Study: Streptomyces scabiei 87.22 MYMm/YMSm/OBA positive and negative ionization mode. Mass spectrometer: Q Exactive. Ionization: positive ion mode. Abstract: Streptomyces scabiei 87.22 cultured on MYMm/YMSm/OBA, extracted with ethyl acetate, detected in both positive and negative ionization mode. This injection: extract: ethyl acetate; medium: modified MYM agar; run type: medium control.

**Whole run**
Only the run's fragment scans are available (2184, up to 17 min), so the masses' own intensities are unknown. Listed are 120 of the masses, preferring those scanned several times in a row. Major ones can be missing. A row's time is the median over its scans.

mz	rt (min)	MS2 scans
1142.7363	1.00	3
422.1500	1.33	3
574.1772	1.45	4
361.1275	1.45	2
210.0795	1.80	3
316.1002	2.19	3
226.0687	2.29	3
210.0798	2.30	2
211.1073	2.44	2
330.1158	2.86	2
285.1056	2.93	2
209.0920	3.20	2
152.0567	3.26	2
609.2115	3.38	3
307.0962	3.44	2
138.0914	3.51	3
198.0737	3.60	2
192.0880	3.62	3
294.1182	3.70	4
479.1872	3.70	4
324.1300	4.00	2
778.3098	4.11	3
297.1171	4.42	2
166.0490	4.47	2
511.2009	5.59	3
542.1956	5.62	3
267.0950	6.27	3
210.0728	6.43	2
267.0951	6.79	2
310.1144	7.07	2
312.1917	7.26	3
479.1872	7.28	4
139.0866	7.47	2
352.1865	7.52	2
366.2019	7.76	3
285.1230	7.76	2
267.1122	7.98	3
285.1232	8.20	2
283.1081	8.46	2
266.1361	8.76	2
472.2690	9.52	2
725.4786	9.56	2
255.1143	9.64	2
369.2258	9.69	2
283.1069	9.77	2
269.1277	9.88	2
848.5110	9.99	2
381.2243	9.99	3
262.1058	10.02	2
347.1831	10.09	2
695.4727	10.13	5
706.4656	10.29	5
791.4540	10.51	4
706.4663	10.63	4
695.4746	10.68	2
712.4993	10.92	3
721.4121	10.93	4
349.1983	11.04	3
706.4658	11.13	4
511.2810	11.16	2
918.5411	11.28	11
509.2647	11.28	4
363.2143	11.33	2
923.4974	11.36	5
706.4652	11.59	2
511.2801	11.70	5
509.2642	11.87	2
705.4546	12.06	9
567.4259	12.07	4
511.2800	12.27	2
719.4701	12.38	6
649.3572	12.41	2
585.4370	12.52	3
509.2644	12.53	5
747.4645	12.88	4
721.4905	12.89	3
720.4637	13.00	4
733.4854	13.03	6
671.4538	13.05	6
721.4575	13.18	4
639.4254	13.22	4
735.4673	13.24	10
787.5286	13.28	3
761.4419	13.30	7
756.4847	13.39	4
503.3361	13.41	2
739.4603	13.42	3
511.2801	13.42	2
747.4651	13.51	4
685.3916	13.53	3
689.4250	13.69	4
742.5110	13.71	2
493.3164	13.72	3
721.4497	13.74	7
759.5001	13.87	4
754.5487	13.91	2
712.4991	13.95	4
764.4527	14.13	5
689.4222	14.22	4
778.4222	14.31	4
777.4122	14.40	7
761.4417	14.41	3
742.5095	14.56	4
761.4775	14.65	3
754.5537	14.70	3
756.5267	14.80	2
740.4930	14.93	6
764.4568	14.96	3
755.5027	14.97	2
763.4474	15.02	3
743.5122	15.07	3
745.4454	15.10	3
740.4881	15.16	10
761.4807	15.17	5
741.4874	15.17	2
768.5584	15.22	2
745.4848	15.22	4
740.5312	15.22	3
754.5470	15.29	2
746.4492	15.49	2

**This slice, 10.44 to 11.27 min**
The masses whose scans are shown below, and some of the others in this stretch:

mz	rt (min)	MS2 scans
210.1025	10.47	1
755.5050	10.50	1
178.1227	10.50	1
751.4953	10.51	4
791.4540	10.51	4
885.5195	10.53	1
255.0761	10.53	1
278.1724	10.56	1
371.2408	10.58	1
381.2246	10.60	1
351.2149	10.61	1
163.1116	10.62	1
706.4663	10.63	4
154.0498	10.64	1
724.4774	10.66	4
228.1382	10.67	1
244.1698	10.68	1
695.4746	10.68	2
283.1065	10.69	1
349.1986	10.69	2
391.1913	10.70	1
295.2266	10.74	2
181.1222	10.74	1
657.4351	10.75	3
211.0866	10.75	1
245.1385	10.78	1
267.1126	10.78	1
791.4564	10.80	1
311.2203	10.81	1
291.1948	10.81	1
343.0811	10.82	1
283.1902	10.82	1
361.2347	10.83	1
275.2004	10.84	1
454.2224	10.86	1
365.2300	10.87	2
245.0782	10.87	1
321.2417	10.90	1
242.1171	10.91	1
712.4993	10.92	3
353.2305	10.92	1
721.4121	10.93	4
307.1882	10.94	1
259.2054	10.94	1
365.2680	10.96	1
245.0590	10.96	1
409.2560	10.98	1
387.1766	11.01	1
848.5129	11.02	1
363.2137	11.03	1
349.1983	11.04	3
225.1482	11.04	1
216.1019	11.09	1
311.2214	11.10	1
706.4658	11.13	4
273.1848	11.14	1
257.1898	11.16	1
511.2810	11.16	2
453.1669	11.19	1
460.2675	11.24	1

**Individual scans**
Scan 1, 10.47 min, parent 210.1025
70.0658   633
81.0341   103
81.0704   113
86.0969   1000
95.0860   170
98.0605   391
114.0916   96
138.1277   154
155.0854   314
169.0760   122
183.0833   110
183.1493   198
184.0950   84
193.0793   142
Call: Fragments with one fitting formula: 155.0854 C12H11+, 114.0916 C6H12NO+, 86.0969 C5H12N+, 81.0704 C6H9+.

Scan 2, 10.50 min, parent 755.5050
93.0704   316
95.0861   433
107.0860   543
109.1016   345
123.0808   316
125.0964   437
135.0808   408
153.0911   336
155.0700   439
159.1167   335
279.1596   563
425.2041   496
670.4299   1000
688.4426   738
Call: Fragments with one fitting formula: 159.1167 C12H15+, 135.0808 C9H11O+, 125.0964 C8H13O+, 123.0808 C8H11O+, 109.1016 C8H13+, 107.0860 C8H11+, 95.0861 C7H11+, 93.0704 C7H9+. Candidate ion formulas, none certain: C40H71N2O11+, score 0.41.

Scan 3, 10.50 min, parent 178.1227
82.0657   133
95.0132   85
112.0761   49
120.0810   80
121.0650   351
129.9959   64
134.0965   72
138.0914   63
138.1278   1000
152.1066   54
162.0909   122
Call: Ion formula C11H16NO+; adduct and structure open. (p = 0.99).
Fragment ions:
- 162.0909: C10H12NO+ (CH4 lost)
- 152.1066: C9H14NO+ (C2H2 lost)
- 138.0914: C8H12NO+ (C3H4 lost)
- 134.0965: C9H12N+ (C2H4O lost)
- 121.0650: C8H9O+ (C3H7N lost)
- 120.0810: C8H10N+ (C3H6O lost)
- 112.0761: C6H10NO+ (C5H6 lost)
- 82.0657: C5H8N+ (C6H8O lost)

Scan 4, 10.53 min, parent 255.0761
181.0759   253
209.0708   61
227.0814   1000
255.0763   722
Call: C14H11N2O3+; most likely C14H10N2O3 as [M+H]+. No structure assigned. (p = 1.00).
Fragment ions:
- 255.0763: C14H11N2O3+ precursor
- 227.0814: C13H11N2O2+ (CO lost)
- 209.0708: C13H9N2O+ (CH2O2 lost)
- 181.0759: C12H9N2+ (C2H2O3 lost)
Chance of each structure for C14H10N2O3 [M+H]+:
- 9H-Pyrido(3,4-b)indole-3-carboxylic acid, 1-acetyl-, CC(=O)c1nc(C(=O)O)cc2c1[nH]c1ccccc12: 15%
- O=C(O)c1cc2c([nH]c3ccccc32)c(C=CO)n1 (in silico): 5%
- 5-methyl-4-oxo-1H-1,10-phenanthroline-2-carboxylic acid, Cc1cc2cccnc2c2[nH]c(C(=O)O)cc(=O)c12: 3%
- none of these: 77%

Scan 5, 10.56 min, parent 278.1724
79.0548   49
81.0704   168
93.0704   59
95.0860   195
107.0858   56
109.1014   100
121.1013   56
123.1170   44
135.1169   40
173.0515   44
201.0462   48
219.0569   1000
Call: Fragments with one fitting formula: 121.1013 C9H13+, 109.1014 C8H13+, 107.0858 C8H11+, 95.0860 C7H11+, 93.0704 C7H9+, 81.0704 C6H9+.

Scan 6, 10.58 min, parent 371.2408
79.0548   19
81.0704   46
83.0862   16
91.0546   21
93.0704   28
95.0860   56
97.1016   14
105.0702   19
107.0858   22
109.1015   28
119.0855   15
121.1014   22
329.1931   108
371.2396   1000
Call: Fragments with one fitting formula: 121.1014 C9H13+, 119.0855 C9H11+, 109.1015 C8H13+, 107.0858 C8H11+, 105.0702 C8H9+, 97.1016 C7H13+, 95.0860 C7H11+, 93.0704 C7H9+, 91.0546 C7H7+, 83.0862 C6H11+, 81.0704 C6H9+, 79.0548 C6H7+.

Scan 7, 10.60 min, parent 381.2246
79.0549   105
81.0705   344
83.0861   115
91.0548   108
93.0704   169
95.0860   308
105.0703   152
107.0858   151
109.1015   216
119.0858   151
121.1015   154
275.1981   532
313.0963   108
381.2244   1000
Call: C19H34NaO6+; most likely C19H34O6 as [M+Na]+. No structure assigned. (p = 0.77).
Fragment ions:
- 381.2244: C19H34NaO6+ precursor
- 275.1981: C16H28NaO2+
- 121.1015: C9H13+
- 119.0858: C9H11+
- 109.1015: C8H13+
- 107.0858: C8H11+
- 105.0703: C8H9+
- 95.0860: C7H11+
- 93.0704: C7H9+
- 91.0548: C7H7+
- 83.0861: C6H11+
- 81.0705: C6H9+
- 79.0549: C6H7+

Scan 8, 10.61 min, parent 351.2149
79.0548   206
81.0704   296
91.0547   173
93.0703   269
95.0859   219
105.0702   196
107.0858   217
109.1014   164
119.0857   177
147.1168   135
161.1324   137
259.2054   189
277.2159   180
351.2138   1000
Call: Best ion formula, uncertain: C18H32NaO5+. (p = 0.58).
Fragment ions:
- 351.2138: C18H32NaO5+ precursor
- 277.2159: C18H29O2+
- 259.2054: C18H27O+
- 161.1324: C12H17+
- 147.1168: C11H15+
- 119.0857: C9H11+
- 109.1014: C8H13+
- 107.0858: C8H11+
- 105.0702: C8H9+
- 95.0859: C7H11+
- 93.0703: C7H9+
- 91.0547: C7H7+
- 81.0704: C6H9+
- 79.0548: C6H7+

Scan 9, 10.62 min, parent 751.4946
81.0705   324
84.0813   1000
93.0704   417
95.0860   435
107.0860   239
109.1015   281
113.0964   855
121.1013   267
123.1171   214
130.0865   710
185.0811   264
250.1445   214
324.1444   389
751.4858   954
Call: Fragments with one fitting formula: 130.0865 C6H12NO2+, 123.1171 C9H15+, 121.1013 C9H13+, 113.0964 C7H13O+, 109.1015 C8H13+, 107.0860 C8H11+, 95.0860 C7H11+, 93.0704 C7H9+, 84.0813 C5H10N+, 81.0705 C6H9+. Candidate ion formulas, none certain: C37H71N2O13+, score 0.26.

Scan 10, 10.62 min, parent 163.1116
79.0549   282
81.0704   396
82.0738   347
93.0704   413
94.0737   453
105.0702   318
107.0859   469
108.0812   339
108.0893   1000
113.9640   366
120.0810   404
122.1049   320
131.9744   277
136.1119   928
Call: Fragments with one fitting formula: 120.0810 C8H10N+, 108.0812 C7H10N+, 107.0859 C8H11+, 105.0702 C8H9+, 93.0704 C7H9+, 81.0704 C6H9+, 79.0549 C6H7+.

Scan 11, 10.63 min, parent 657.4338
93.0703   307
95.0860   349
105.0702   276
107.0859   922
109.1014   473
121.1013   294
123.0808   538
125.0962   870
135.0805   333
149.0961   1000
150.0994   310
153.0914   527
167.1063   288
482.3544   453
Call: Fragments with one fitting formula: 153.0914 C9H13O2+, 149.0961 C10H13O+, 135.0805 C9H11O+, 125.0962 C8H13O+, 123.0808 C8H11O+, 121.1013 C9H13+, 109.1014 C8H13+, 107.0859 C8H11+, 105.0702 C8H9+, 95.0860 C7H11+, 93.0703 C7H9+.

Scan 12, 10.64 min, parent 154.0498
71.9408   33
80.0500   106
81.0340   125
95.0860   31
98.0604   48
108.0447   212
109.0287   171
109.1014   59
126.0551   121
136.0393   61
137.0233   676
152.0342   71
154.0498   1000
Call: C7H8NO3+; most likely C7H7NO3 as [M+H]+. No structure assigned. (p = 0.76).
Fragment ions:
- 154.0498: C7H8NO3+ precursor
- 137.0233: C7H5O3+ (NH3 lost)
- 136.0393: C7H6NO2+ (H2O lost)
- 126.0551: C6H8NO2+ (CO lost)
- 109.0287: C6H5O2+ (CH3NO lost)
- 108.0447: C6H6NO+ (CH2O2 lost)
- 98.0604: C5H8NO+ (C2O2 lost)
- 81.0340: C5H5O+ (C2H3NO2 lost)
- 80.0500: C5H6N+ (C2H2O3 lost)

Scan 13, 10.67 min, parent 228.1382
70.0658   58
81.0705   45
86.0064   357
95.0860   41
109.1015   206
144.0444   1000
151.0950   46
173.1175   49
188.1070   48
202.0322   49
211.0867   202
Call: Ion formula C15H18NO+; adduct and structure open. (p = 0.93).
Fragment ions:
- 188.1070: C12H14NO+ (C3H4 lost)
- 144.0444: C9H6NO+ (C6H12 lost)
- 109.1015: C8H13+
- 95.0860: C7H11+
- 81.0705: C6H9+
- 70.0658: C4H8N+

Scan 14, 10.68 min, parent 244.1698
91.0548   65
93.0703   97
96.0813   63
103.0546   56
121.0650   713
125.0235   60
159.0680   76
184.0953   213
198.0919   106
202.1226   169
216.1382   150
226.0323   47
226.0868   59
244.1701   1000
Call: Ion formula C16H22NO+; adduct and structure open. (p = 0.91).
Fragment ions:
- 244.1701: C16H22NO+ precursor
- 216.1382: C14H18NO+ (C2H4 lost)
- 202.1226: C13H16NO+ (C3H6 lost)
- 159.0680: C10H9NO+•
- 121.0650: C8H9O+
- 103.0546: C8H7+
- 96.0813: C6H10N+
- 93.0703: C7H9+
- 91.0548: C7H7+

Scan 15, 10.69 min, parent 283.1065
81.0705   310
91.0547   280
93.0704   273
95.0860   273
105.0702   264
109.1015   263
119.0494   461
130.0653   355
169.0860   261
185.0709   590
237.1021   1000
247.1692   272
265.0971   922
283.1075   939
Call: Precursor loses H2O to 265.0971, CH2O2 to 237.1021. Fragments with one fitting formula: 130.0653 C9H8N+, 109.1015 C8H13+, 105.0702 C8H9+, 95.0860 C7H11+, 93.0704 C7H9+, 91.0547 C7H7+, 81.0705 C6H9+. Candidate ion formulas, none certain: C12H21NaO4P+, score 0.19.

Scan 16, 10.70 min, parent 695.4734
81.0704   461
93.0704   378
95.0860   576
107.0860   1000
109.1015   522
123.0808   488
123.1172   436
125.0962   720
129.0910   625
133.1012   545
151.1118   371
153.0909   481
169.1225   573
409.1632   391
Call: Best ion formula, uncertain: C39H67O10+. (p = 0.79).
Fragment ions:
- 169.1225: C10H17O2+
- 153.0909: C9H13O2+
- 151.1118: C10H15O+
- 133.1012: C10H13+
- 129.0910: C7H13O2+
- 125.0962: C8H13O+
- 123.1172: C9H15+
- 123.0808: C8H11O+
- 109.1015: C8H13+
- 107.0860: C8H11+
- 95.0860: C7H11+
- 93.0704: C7H9+
- 81.0704: C6H9+
Chance of each structure for C39H66O10 [M+H]+:
- CC1CC(C)C(O)(CO)OC1C1CC(C)C(C2(C)CCC(C3(C)CC(C)C4(OC(CC5CCC(C)C(C(C)C(=O)O)O5)CCC4C)O3)O2)O1: 9%
- COC1CC(CC2CCC(C)C(C(C)C(=O)O)O2)OC2(OC(C)(C3CCC(C)(C4OC(C5OC(O)C(C)CC5C)CC4C)O3)CC2C)C1C: 5%
- CC(=CC(C)C(=O)O)CCC(O)CC1CC(O)C(C)C2(O1)OC(C)(C1CCC(C)(C3OC(C4OC(CO)C(C)CC4C)CC3C)O1)CC2C: 4%
- none of these: 82%

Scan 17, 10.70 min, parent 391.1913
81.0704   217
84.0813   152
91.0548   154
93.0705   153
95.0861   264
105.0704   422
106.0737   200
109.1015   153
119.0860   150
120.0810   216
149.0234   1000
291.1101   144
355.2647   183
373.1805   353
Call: Precursor loses H2O to 373.1805. Fragments with one fitting formula: 120.0810 C8H10N+, 119.0860 C9H11+, 109.1015 C8H13+, 105.0704 C8H9+, 95.0861 C7H11+, 93.0705 C7H9+, 91.0548 C7H7+, 84.0813 C5H10N+, 81.0704 C6H9+.

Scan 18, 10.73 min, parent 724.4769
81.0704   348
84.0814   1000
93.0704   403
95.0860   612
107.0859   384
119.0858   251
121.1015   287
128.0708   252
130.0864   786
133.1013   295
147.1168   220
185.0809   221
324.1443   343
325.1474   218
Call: Fragments with one fitting formula: 147.1168 C11H15+, 133.1013 C10H13+, 130.0864 C6H12NO2+, 128.0708 C6H10NO2+, 121.1015 C9H13+, 119.0858 C9H11+, 107.0859 C8H11+, 95.0860 C7H11+, 93.0704 C7H9+, 84.0814 C5H10N+, 81.0704 C6H9+. Candidate ion formulas, none certain: C36H71NO11P+, score 0.18; C43H66NO8+, score 0.15.

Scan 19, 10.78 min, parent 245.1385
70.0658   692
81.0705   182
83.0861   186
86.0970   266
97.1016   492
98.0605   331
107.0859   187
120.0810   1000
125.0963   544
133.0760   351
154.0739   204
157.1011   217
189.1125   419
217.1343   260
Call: Precursor loses C6H10O5 to 83.0861. Fragments with one fitting formula: 133.0760 C8H9N2+, 125.0963 C8H13O+, 120.0810 C8H10N+, 107.0859 C8H11+, 98.0605 C5H8NO+, 97.1016 C7H13+, 86.0970 C5H12N+, 83.0861 C6H11+, 81.0705 C6H9+.

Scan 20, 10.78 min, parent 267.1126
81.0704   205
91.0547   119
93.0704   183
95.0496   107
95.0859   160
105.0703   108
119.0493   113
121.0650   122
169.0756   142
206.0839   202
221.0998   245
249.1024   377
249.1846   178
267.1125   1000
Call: Precursor loses H2O to 249.1024. Fragments with one fitting formula: 121.0650 C8H9O+, 105.0703 C8H9+, 95.0859 C7H11+, 95.0496 C6H7O+, 93.0704 C7H9+, 91.0547 C7H7+, 81.0704 C6H9+.

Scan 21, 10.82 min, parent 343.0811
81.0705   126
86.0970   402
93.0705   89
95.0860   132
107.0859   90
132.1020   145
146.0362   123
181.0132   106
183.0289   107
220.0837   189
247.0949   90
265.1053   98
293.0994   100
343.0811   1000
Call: Fragments with one fitting formula: 132.1020 C6H14NO2+, 107.0859 C8H11+, 95.0860 C7H11+, 93.0705 C7H9+, 86.0970 C5H12N+, 81.0705 C6H9+.

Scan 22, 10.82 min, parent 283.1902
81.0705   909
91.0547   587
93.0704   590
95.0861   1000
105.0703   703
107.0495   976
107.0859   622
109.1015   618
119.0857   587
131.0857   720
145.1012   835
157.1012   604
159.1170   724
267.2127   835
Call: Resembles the [M+H-H2O]+ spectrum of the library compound (CC1CCC2(CO)C(C(=O)O)=CCCC2C1(C)CCC(CO)CCO, m/z 337.2373); the precursor differs by -C4H6. Ion formula C16H27O4+. The scaffold is a hypothesis.
Fragment ions:
- 145.1012: C11H13+
- 131.0857: C10H11+
- 119.0857: C9H11+
- 109.1015: C8H13+
- 107.0859: C8H11+
- 107.0495: C7H7O+
- 105.0703: C8H9+
- 95.0861: C7H11+
- 93.0704: C7H9+
- 91.0547: C7H7+
- 81.0705: C6H9+

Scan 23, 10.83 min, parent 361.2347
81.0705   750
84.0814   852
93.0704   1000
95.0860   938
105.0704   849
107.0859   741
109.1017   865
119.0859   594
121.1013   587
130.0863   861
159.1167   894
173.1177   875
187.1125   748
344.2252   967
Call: Fragments with one fitting formula: 173.1177 C9H17O3+, 159.1167 C12H15+, 130.0863 C6H12NO2+, 121.1013 C9H13+, 119.0859 C9H11+, 109.1017 C8H13+, 107.0859 C8H11+, 105.0704 C8H9+, 95.0860 C7H11+, 93.0704 C7H9+, 84.0814 C5H10N+.

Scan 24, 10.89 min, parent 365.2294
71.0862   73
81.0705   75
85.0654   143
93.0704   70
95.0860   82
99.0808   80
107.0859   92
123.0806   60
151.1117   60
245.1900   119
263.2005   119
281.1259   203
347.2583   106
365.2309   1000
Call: Best ion formula, uncertain: C19H34NaO5+. Another ion of the same compound would help confirm this. (p = 0.52).
Fragment ions:
- 365.2309: C19H34NaO5+ precursor
- 263.2005: C17H27O2+
- 245.1900: C17H25O+
- 151.1117: C10H15O+
- 123.0806: C8H11O+
- 107.0859: C8H11+
- 99.0808: C6H11O+
- 95.0860: C7H11+
- 93.0704: C7H9+
- 85.0654: C5H9O+
- 81.0705: C6H9+
- 71.0862: C5H11+

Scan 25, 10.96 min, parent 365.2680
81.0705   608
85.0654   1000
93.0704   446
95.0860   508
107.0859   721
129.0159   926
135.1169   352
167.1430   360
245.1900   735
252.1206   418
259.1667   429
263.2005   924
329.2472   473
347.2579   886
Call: Precursor loses H2O to 347.2579, 2 H2O to 329.2472. Fragments with one fitting formula: 167.1430 C11H19O+, 135.1169 C10H15+, 107.0859 C8H11+, 95.0860 C7H11+, 93.0704 C7H9+, 85.0654 C5H9O+, 81.0705 C6H9+.

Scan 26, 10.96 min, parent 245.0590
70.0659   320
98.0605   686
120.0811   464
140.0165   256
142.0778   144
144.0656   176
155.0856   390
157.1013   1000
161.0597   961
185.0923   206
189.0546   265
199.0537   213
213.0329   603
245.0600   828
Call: Best ion formula, uncertain: C9H13N2O4S+. (p = 0.59).
Fragment ions:
- 245.0600: C9H13N2O4S+ precursor
- 213.0329: C8H9N2O3S+ (CH4O lost)
- 199.0537: C8H11N2O2S+ (CH2O2 lost)
- 185.0923: C8H13N2O3+ (COS lost)
- 144.0656: C6H10NO3+
- 140.0165: C6H6NOS+
- 120.0811: C8H10N+
- 98.0605: C5H8NO+
- 70.0659: C4H8N+

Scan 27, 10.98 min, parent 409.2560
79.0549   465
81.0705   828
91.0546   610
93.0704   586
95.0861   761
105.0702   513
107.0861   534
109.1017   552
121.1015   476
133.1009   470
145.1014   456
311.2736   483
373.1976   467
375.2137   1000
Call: Fragments with one fitting formula: 145.1014 C11H13+, 121.1015 C9H13+, 109.1017 C8H13+, 107.0861 C8H11+, 105.0702 C8H9+, 95.0861 C7H11+, 93.0704 C7H9+, 91.0546 C7H7+, 81.0705 C6H9+.

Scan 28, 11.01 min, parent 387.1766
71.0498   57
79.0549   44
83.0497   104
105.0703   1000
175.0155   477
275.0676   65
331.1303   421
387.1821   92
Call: Fragments with one fitting formula: 105.0703 C8H9+, 83.0497 C5H7O+.

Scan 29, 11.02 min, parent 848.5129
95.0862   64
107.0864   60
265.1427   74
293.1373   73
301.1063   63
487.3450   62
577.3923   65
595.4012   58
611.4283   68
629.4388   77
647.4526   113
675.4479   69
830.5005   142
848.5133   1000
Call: Fragments with one fitting formula: 95.0862 C7H11+.

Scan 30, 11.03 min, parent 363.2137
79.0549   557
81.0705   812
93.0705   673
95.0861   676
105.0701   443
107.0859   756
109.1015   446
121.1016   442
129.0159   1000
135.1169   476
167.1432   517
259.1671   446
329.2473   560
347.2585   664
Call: Best ion formula, uncertain: C19H32NaO5+. Another ion of the same compound would help confirm this. (p = 0.84).
Fragment ions:
- 259.1671: C15H24NaO2+
- 167.1432: C11H19O+
- 135.1169: C10H15+
- 129.0159: C3H6NaO4+
- 121.1016: C9H13+
- 109.1015: C8H13+
- 107.0859: C8H11+
- 105.0701: C8H9+
- 95.0861: C7H11+
- 93.0705: C7H9+
- 81.0705: C6H9+
- 79.0549: C6H7+

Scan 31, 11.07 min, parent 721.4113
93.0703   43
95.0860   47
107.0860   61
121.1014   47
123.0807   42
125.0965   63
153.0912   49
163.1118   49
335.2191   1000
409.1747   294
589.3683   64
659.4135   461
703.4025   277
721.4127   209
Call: Precursor loses H2O to 703.4025. Fragments with one fitting formula: 125.0965 C8H13O+, 107.0860 C8H11+.

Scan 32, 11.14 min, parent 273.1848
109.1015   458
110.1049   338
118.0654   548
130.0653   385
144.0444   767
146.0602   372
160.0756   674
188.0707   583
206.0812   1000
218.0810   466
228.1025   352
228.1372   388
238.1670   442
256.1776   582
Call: Best ion formula, uncertain: C18H25O2+. Another ion of the same compound would help confirm this. Some main peaks are unassigned, so the spectrum may be mixed.

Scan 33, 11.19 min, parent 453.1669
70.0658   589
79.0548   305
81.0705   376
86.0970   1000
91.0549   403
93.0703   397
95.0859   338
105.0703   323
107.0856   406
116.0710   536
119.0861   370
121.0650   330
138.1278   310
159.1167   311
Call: Fragments with one fitting formula: 159.1167 C12H15+, 138.1278 C9H16N+, 121.0650 C8H9O+, 119.0861 C9H11+, 116.0710 C5H10NO2+, 107.0856 C8H11+, 105.0703 C8H9+, 95.0859 C7H11+, 93.0703 C7H9+, 91.0549 C7H7+, 86.0970 C5H12N+, 81.0705 C6H9+, 79.0548 C6H7+.

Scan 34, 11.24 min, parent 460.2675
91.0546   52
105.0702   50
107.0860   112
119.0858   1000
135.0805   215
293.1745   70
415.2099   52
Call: Fragments with one fitting formula: 135.0805 C9H11O+, 119.0858 C9H11+, 107.0860 C8H11+, 91.0546 C7H7+. Candidate ion formulas, none certain: C24H39NNaO6+, score 0.08. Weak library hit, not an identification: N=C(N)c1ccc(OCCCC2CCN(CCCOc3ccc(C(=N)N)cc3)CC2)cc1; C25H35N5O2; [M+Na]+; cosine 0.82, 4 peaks.

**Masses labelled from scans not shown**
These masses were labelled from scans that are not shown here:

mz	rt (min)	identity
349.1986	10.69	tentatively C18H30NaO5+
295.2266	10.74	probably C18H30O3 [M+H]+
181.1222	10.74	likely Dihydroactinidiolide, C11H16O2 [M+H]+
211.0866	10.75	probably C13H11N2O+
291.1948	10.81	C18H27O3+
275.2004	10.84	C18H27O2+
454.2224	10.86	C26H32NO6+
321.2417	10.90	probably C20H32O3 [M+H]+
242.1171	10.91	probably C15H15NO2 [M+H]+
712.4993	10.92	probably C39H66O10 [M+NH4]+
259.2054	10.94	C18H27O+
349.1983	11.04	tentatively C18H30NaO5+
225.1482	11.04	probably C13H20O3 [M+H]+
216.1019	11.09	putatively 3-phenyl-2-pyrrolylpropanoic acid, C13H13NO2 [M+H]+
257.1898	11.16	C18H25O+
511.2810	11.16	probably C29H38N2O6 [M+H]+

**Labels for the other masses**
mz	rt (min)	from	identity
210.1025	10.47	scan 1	unknown
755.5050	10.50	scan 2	unknown
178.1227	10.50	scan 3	C11H16NO+
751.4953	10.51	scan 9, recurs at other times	unknown (perhaps background, or a peak's tail)
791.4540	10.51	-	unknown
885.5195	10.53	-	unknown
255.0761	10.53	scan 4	probably C14H10N2O3 [M+H]+
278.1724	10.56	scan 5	unknown
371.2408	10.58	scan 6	unknown
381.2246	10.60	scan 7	probably C19H34O6 [M+Na]+
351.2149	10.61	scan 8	tentatively C18H32NaO5+
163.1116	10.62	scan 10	unknown
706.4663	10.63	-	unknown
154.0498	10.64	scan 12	probably C7H7NO3 [M+H]+
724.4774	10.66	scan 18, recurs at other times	unknown (perhaps background, or a peak's tail)
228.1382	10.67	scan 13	C15H18NO+
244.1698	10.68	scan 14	C16H22NO+
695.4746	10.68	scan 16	tentatively C39H67O10+
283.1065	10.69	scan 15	unknown
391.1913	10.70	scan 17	unknown
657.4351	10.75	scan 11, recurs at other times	unknown (perhaps background, or a peak's tail)
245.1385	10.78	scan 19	unknown
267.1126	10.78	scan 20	unknown
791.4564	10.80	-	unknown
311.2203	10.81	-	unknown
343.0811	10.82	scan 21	unknown
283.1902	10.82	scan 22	C16H27O4+
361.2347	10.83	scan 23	unknown
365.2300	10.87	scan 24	tentatively C19H34NaO5+
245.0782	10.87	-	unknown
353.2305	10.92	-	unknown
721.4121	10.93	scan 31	unknown
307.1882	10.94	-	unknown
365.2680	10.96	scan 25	unknown
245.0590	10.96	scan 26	tentatively C9H13N2O4S+
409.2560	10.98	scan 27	unknown
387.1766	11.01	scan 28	unknown
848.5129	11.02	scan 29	unknown
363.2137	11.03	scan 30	tentatively C19H32NaO5+
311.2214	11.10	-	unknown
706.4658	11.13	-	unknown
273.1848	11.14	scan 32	tentatively C18H25O2+ (the spectrum may be mixed)
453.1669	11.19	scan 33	unknown
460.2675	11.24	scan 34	unknown